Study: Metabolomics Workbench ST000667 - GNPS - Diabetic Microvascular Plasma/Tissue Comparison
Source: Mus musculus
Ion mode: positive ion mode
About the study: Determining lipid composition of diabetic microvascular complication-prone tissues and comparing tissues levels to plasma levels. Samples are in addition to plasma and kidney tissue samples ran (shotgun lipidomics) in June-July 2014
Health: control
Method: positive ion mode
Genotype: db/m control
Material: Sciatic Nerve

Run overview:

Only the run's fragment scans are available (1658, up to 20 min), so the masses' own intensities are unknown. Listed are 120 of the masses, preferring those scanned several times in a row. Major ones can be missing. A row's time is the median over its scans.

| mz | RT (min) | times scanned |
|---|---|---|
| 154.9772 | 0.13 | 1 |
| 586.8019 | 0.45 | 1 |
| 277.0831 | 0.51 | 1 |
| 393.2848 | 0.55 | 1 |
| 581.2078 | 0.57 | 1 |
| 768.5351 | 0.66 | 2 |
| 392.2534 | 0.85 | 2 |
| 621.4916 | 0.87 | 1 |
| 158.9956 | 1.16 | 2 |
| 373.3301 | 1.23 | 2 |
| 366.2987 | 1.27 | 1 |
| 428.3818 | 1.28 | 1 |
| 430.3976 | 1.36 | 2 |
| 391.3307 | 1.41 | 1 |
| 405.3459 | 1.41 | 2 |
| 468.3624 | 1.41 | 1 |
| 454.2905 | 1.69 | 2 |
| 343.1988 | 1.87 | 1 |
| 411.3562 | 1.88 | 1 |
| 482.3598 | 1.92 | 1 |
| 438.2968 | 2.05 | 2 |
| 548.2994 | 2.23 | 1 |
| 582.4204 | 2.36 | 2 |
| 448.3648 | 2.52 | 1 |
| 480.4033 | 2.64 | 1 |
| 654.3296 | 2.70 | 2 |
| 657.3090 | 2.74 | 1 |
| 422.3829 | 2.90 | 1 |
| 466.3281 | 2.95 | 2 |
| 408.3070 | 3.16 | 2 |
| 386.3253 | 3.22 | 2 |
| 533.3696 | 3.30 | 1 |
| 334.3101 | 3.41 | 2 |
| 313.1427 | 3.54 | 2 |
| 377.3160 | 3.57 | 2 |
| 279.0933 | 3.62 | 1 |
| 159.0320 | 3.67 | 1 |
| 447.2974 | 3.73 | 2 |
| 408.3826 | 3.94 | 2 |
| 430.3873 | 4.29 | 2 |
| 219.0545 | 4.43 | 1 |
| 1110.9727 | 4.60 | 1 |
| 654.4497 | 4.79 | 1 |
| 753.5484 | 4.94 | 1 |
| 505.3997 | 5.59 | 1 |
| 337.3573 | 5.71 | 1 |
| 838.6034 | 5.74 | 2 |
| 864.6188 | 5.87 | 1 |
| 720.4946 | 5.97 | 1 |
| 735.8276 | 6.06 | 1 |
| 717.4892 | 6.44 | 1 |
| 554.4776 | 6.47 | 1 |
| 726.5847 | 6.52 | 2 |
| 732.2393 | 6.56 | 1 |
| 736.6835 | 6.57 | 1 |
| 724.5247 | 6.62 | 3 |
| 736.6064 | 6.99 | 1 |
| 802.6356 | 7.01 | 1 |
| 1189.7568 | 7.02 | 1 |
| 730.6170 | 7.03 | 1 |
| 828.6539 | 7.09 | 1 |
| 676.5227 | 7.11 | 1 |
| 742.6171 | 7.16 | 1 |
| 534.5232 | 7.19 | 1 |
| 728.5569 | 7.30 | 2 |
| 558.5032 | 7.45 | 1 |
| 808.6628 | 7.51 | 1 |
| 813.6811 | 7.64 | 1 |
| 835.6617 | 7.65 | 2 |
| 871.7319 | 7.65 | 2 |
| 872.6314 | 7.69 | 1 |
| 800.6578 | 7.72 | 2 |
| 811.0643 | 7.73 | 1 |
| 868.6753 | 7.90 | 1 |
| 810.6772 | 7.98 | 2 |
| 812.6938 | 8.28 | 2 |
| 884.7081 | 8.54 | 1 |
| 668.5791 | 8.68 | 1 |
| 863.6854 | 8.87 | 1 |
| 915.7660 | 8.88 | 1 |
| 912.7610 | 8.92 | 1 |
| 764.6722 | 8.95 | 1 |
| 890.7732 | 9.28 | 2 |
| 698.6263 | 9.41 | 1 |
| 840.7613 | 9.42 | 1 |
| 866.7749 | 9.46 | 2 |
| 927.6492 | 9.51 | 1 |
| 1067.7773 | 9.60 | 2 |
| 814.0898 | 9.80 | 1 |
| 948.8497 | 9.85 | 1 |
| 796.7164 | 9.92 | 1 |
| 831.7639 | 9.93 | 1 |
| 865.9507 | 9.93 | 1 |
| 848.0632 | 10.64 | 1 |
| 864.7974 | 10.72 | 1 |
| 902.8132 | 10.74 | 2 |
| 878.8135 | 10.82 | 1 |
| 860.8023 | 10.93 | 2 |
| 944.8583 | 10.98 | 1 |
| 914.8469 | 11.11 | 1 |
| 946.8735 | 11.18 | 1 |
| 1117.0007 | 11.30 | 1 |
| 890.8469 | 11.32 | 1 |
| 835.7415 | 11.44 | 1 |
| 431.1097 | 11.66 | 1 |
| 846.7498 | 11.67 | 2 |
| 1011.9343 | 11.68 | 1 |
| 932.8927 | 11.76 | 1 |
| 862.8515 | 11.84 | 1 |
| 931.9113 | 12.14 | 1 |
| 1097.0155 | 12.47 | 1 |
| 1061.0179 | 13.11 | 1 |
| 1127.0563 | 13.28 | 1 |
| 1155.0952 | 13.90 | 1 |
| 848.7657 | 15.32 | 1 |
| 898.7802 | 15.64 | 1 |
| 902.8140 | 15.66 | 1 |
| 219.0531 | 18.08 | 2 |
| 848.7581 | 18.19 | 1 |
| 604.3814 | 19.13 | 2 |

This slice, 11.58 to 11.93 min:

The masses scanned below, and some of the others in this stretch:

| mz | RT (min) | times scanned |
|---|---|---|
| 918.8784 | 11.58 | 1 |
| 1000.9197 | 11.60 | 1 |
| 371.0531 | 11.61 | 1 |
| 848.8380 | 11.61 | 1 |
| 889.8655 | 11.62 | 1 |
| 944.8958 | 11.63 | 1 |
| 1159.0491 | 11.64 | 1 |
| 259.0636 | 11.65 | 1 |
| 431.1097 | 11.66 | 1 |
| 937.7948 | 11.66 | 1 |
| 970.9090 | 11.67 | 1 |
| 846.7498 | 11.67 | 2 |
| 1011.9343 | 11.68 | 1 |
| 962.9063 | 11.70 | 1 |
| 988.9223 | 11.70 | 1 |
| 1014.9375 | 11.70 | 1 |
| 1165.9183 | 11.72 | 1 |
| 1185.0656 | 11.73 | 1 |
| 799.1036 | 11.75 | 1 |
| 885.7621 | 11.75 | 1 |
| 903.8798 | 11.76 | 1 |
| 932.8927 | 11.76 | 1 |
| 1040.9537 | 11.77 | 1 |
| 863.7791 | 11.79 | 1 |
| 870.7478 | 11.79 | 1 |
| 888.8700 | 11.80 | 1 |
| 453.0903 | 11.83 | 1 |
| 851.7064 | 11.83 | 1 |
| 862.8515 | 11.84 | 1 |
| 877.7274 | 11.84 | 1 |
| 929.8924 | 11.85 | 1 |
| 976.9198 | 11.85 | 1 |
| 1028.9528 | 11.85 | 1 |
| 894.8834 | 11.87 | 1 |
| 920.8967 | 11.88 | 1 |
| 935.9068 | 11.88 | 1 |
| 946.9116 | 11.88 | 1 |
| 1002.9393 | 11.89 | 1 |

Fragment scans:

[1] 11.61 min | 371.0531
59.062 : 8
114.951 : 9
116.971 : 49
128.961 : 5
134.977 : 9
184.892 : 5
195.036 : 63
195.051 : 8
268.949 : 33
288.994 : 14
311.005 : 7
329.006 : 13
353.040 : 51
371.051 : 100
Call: Likely metal adduct ion. A better scan would help confirm this. (p = 0.76)

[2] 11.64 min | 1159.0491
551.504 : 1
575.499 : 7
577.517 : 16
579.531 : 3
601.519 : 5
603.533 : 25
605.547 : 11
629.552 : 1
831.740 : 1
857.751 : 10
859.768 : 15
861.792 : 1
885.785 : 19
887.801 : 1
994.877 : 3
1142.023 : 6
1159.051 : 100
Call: The ion is C73H140NO8+.

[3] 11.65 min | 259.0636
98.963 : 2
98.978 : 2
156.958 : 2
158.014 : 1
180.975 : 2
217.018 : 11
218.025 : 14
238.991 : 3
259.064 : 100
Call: Probably not a sample metabolite as such: iron adduct ion, FeC13H17NO+. (p = 0.67)

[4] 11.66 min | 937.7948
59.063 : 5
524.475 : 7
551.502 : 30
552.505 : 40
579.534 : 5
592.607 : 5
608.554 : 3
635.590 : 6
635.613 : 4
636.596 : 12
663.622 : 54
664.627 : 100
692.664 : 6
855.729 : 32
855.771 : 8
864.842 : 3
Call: Tentative composition C59H105N2O6+. This ion alone may not settle the call. (p = 0.59).
Peaks: m/z 551.502 C35H67O4+ | m/z 552.505 C37H64N2O+• | m/z 579.534 C37H71O4+ | m/z 635.590 C43H75N2O+ | m/z 663.622 C45H79N2O+ | m/z 855.729 C57H95N2O3+ | m/z 855.771 C58H99N2O2+

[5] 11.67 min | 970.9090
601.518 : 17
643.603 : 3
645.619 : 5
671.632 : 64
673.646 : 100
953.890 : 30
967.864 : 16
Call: Tentative composition C63H120NO5+. This ion alone may not settle the call. (p = 0.79).
Peaks: m/z 601.518 C39H69O4+ | m/z 645.619 C43H81O3+ | m/z 671.632 C45H83O3+ | m/z 673.646 C45H85O3+ | m/z 953.890 C63H117O5+ loss of NH3

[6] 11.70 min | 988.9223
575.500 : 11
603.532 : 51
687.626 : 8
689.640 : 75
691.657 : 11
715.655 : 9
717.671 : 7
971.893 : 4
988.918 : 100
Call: Level 3: TG 60:2 | C63H118O6 | [M+NH4]+.
Peaks: m/z 575.500 C37H67O4+ | m/z 603.532 C39H71O4+ | m/z 687.626 C45H83O4+ | m/z 691.657 C45H87O4+ | m/z 717.671 C47H89O4+ | m/z 988.918 C63H122NO6+ precursor

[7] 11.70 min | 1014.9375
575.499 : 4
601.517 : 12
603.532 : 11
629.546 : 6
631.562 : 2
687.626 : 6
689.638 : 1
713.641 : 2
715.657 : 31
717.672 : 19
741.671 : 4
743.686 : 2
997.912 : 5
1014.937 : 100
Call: Level 3: TG 62:3 | C65H120O6 | [M+NH4]+. Sum composition; the individual chains are not resolved.
Peaks: m/z 601.517 C39H69O4+ | m/z 603.532 C39H71O4+ | m/z 629.546 C41H73O4+ | m/z 687.626 C45H83O4+ | m/z 713.641 C47H85O4+ | m/z 715.657 C47H87O4+ | m/z 717.672 C47H89O4+ | m/z 741.671 C49H89O4+ | m/z 997.912 C65H121O6+ loss of NH3 | m/z 1014.937 C65H124NO6+ precursor

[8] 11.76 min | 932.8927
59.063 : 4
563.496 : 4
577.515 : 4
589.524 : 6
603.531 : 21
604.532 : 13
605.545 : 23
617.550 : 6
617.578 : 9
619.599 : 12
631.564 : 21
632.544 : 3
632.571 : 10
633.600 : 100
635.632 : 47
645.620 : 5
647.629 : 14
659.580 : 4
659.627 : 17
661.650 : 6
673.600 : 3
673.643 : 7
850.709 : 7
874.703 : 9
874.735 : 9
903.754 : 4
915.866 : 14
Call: Tentative composition C60H118NO5+.

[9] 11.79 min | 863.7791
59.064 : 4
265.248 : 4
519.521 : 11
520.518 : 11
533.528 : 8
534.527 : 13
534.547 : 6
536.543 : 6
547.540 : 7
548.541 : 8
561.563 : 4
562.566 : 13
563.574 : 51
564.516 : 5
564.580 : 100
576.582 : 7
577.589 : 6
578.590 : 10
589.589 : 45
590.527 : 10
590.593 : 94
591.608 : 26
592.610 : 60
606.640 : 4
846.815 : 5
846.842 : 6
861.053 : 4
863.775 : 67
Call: The ion is C53H103N2O6+. This ion alone may not settle the call.

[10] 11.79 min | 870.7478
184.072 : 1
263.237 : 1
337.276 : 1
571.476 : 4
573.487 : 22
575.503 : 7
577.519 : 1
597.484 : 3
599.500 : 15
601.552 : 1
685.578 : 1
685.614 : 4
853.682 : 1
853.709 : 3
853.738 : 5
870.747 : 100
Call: [M+NH4]+ of TG 52:5, C55H96O6 (rule-based lipid annotation). Only the total of carbons and double bonds is known.
Peaks: m/z 263.237 C18H31O+ | m/z 571.476 C37H63O4+ | m/z 573.487 C37H65O4+ | m/z 575.503 C37H67O4+ | m/z 599.500 C39H67O4+ | m/z 601.552 C40H73O3+ | m/z 685.578 C44H77O5+ | m/z 685.614 C45H81O4+ | m/z 870.747 C55H100NO6+ precursor

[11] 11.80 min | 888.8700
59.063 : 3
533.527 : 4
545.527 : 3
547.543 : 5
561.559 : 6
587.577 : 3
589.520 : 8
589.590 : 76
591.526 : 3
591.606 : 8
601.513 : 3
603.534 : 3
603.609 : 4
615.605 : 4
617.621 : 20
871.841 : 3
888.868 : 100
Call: Formula only (level 4): C58H110O4, [M+NH4]+.
Peaks: m/z 533.527 C36H69O2+ | m/z 547.543 C37H71O2+ | m/z 561.559 C38H73O2+ | m/z 589.590 C40H77O2+ | m/z 591.606 C40H79O2+ | m/z 603.609 C41H79O2+ | m/z 615.605 C42H79O2+ | m/z 617.621 C42H81O2+ | m/z 888.868 C58H114NO4+ precursor

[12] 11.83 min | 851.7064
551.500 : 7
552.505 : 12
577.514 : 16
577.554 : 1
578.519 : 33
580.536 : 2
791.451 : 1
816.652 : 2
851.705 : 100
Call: The ion is C53H96NaO6+. This ion alone may not settle the call.

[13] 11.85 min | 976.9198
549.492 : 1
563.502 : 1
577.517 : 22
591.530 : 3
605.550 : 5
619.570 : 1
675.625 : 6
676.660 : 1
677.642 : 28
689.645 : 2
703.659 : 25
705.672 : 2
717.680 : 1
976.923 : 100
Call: Level 3: TG 59:1 | C62H118O6 | [M+NH4]+. Sum composition; the individual chains are not resolved.
Peaks: m/z 563.502 C36H67O4+ | m/z 577.517 C37H69O4+ | m/z 605.550 C39H73O4+ | m/z 675.625 C44H83O4+ | m/z 677.642 C44H85O4+ | m/z 689.645 C45H85O4+ | m/z 703.659 C46H87O4+ | m/z 705.672 C46H89O4+ | m/z 976.923 C62H122NO6+ precursor

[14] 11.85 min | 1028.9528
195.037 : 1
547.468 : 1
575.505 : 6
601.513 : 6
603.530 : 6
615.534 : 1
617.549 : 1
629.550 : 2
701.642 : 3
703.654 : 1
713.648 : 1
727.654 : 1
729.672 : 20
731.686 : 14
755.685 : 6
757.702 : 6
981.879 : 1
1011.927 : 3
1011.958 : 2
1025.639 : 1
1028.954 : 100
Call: Ion C66H126NO6+, likely [M+NH4]+ of C66H122O6; structure open. (p = 0.97). Class: Glycerolipids.
Peaks: m/z 575.505 C37H67O4+ | m/z 629.550 C41H73O4+ | m/z 701.642 C46H85O4+ | m/z 729.672 C48H89O4+ | m/z 757.702 C50H93O4+ | m/z 1011.927 C66H123O6+ loss of NH3 | m/z 1028.954 C66H126NO6+ precursor

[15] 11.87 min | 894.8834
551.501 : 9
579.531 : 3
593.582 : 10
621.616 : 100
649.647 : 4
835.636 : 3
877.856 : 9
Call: Formula: undetermined. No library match.

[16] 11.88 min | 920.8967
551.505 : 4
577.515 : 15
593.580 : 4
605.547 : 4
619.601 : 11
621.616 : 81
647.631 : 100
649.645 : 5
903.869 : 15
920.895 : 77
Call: Tentative composition C59H118NO5+.
Peaks: m/z 619.601 C41H79O3+ | m/z 621.616 C41H81O3+ | m/z 647.631 C43H83O3+ | m/z 903.869 C59H115O5+ loss of NH3 | m/z 920.895 C59H118NO5+ precursor

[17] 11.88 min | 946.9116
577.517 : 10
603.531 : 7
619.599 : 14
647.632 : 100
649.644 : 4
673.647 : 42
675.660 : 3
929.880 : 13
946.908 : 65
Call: Ion C61H120NO5+; neutral C61H116O5, RDBE 4; structure open.
Peaks: m/z 577.517 C37H69O4+ | m/z 619.599 C41H79O3+ | m/z 647.632 C43H83O3+ | m/z 673.647 C45H85O3+ | m/z 946.908 C61H120NO5+ precursor

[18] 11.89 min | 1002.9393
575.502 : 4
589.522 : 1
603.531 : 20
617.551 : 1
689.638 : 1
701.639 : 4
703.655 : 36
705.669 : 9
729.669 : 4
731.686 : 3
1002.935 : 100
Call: [M+NH4]+ of TG 61:2, C64H120O6 (rule-based lipid annotation).
Peaks: m/z 575.502 C37H67O4+ | m/z 589.522 C38H69O4+ | m/z 603.531 C39H71O4+ | m/z 617.551 C40H73O4+ | m/z 703.655 C46H87O4+ | m/z 1002.935 C64H124NO6+ precursor

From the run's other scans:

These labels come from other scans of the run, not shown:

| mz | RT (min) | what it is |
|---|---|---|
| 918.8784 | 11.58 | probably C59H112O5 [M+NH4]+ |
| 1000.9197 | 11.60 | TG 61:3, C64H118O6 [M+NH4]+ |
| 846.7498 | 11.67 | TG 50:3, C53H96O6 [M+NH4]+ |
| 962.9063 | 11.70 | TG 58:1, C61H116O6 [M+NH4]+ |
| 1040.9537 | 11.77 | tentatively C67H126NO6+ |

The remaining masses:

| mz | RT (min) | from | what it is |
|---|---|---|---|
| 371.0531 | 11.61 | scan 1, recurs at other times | probably a metal adduct ion (perhaps background, or a peak's tail) |
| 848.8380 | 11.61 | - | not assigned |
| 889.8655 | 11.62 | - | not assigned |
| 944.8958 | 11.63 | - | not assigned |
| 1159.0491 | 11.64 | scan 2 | probably C73H140NO8+ |
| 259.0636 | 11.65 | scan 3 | probably an iron adduct ion |
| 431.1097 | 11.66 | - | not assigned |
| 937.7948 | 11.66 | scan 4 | tentatively C59H105N2O6+ |
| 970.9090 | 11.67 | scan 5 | tentatively C63H120NO5+ |
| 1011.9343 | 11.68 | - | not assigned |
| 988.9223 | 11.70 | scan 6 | TG 60:2, C63H118O6 [M+NH4]+ |
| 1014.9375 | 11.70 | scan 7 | TG 62:3, C65H120O6 [M+NH4]+ |
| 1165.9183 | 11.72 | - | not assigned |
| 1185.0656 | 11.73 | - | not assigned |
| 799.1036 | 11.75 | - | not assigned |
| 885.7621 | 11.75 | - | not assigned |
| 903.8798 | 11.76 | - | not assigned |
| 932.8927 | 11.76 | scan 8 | tentatively C60H118NO5+ |
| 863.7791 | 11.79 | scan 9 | probably C53H103N2O6+ |
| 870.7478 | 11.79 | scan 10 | TG 52:5, C55H96O6 [M+NH4]+ |
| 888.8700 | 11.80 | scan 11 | probably C58H110O4 [M+NH4]+ |
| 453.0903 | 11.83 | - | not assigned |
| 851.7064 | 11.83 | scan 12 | probably C53H96NaO6+ |
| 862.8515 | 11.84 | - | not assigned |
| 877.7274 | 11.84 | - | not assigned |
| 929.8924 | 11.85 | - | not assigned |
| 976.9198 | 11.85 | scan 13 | TG 59:1, C62H118O6 [M+NH4]+ |
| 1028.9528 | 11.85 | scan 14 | probably C66H122O6 [M+NH4]+ |
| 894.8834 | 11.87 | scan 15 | not assigned |
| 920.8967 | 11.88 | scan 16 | tentatively C59H118NO5+ |
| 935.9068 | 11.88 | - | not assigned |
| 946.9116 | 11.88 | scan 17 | C61H120NO5+ |
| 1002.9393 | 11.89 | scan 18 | TG 61:2, C64H120O6 [M+NH4]+ |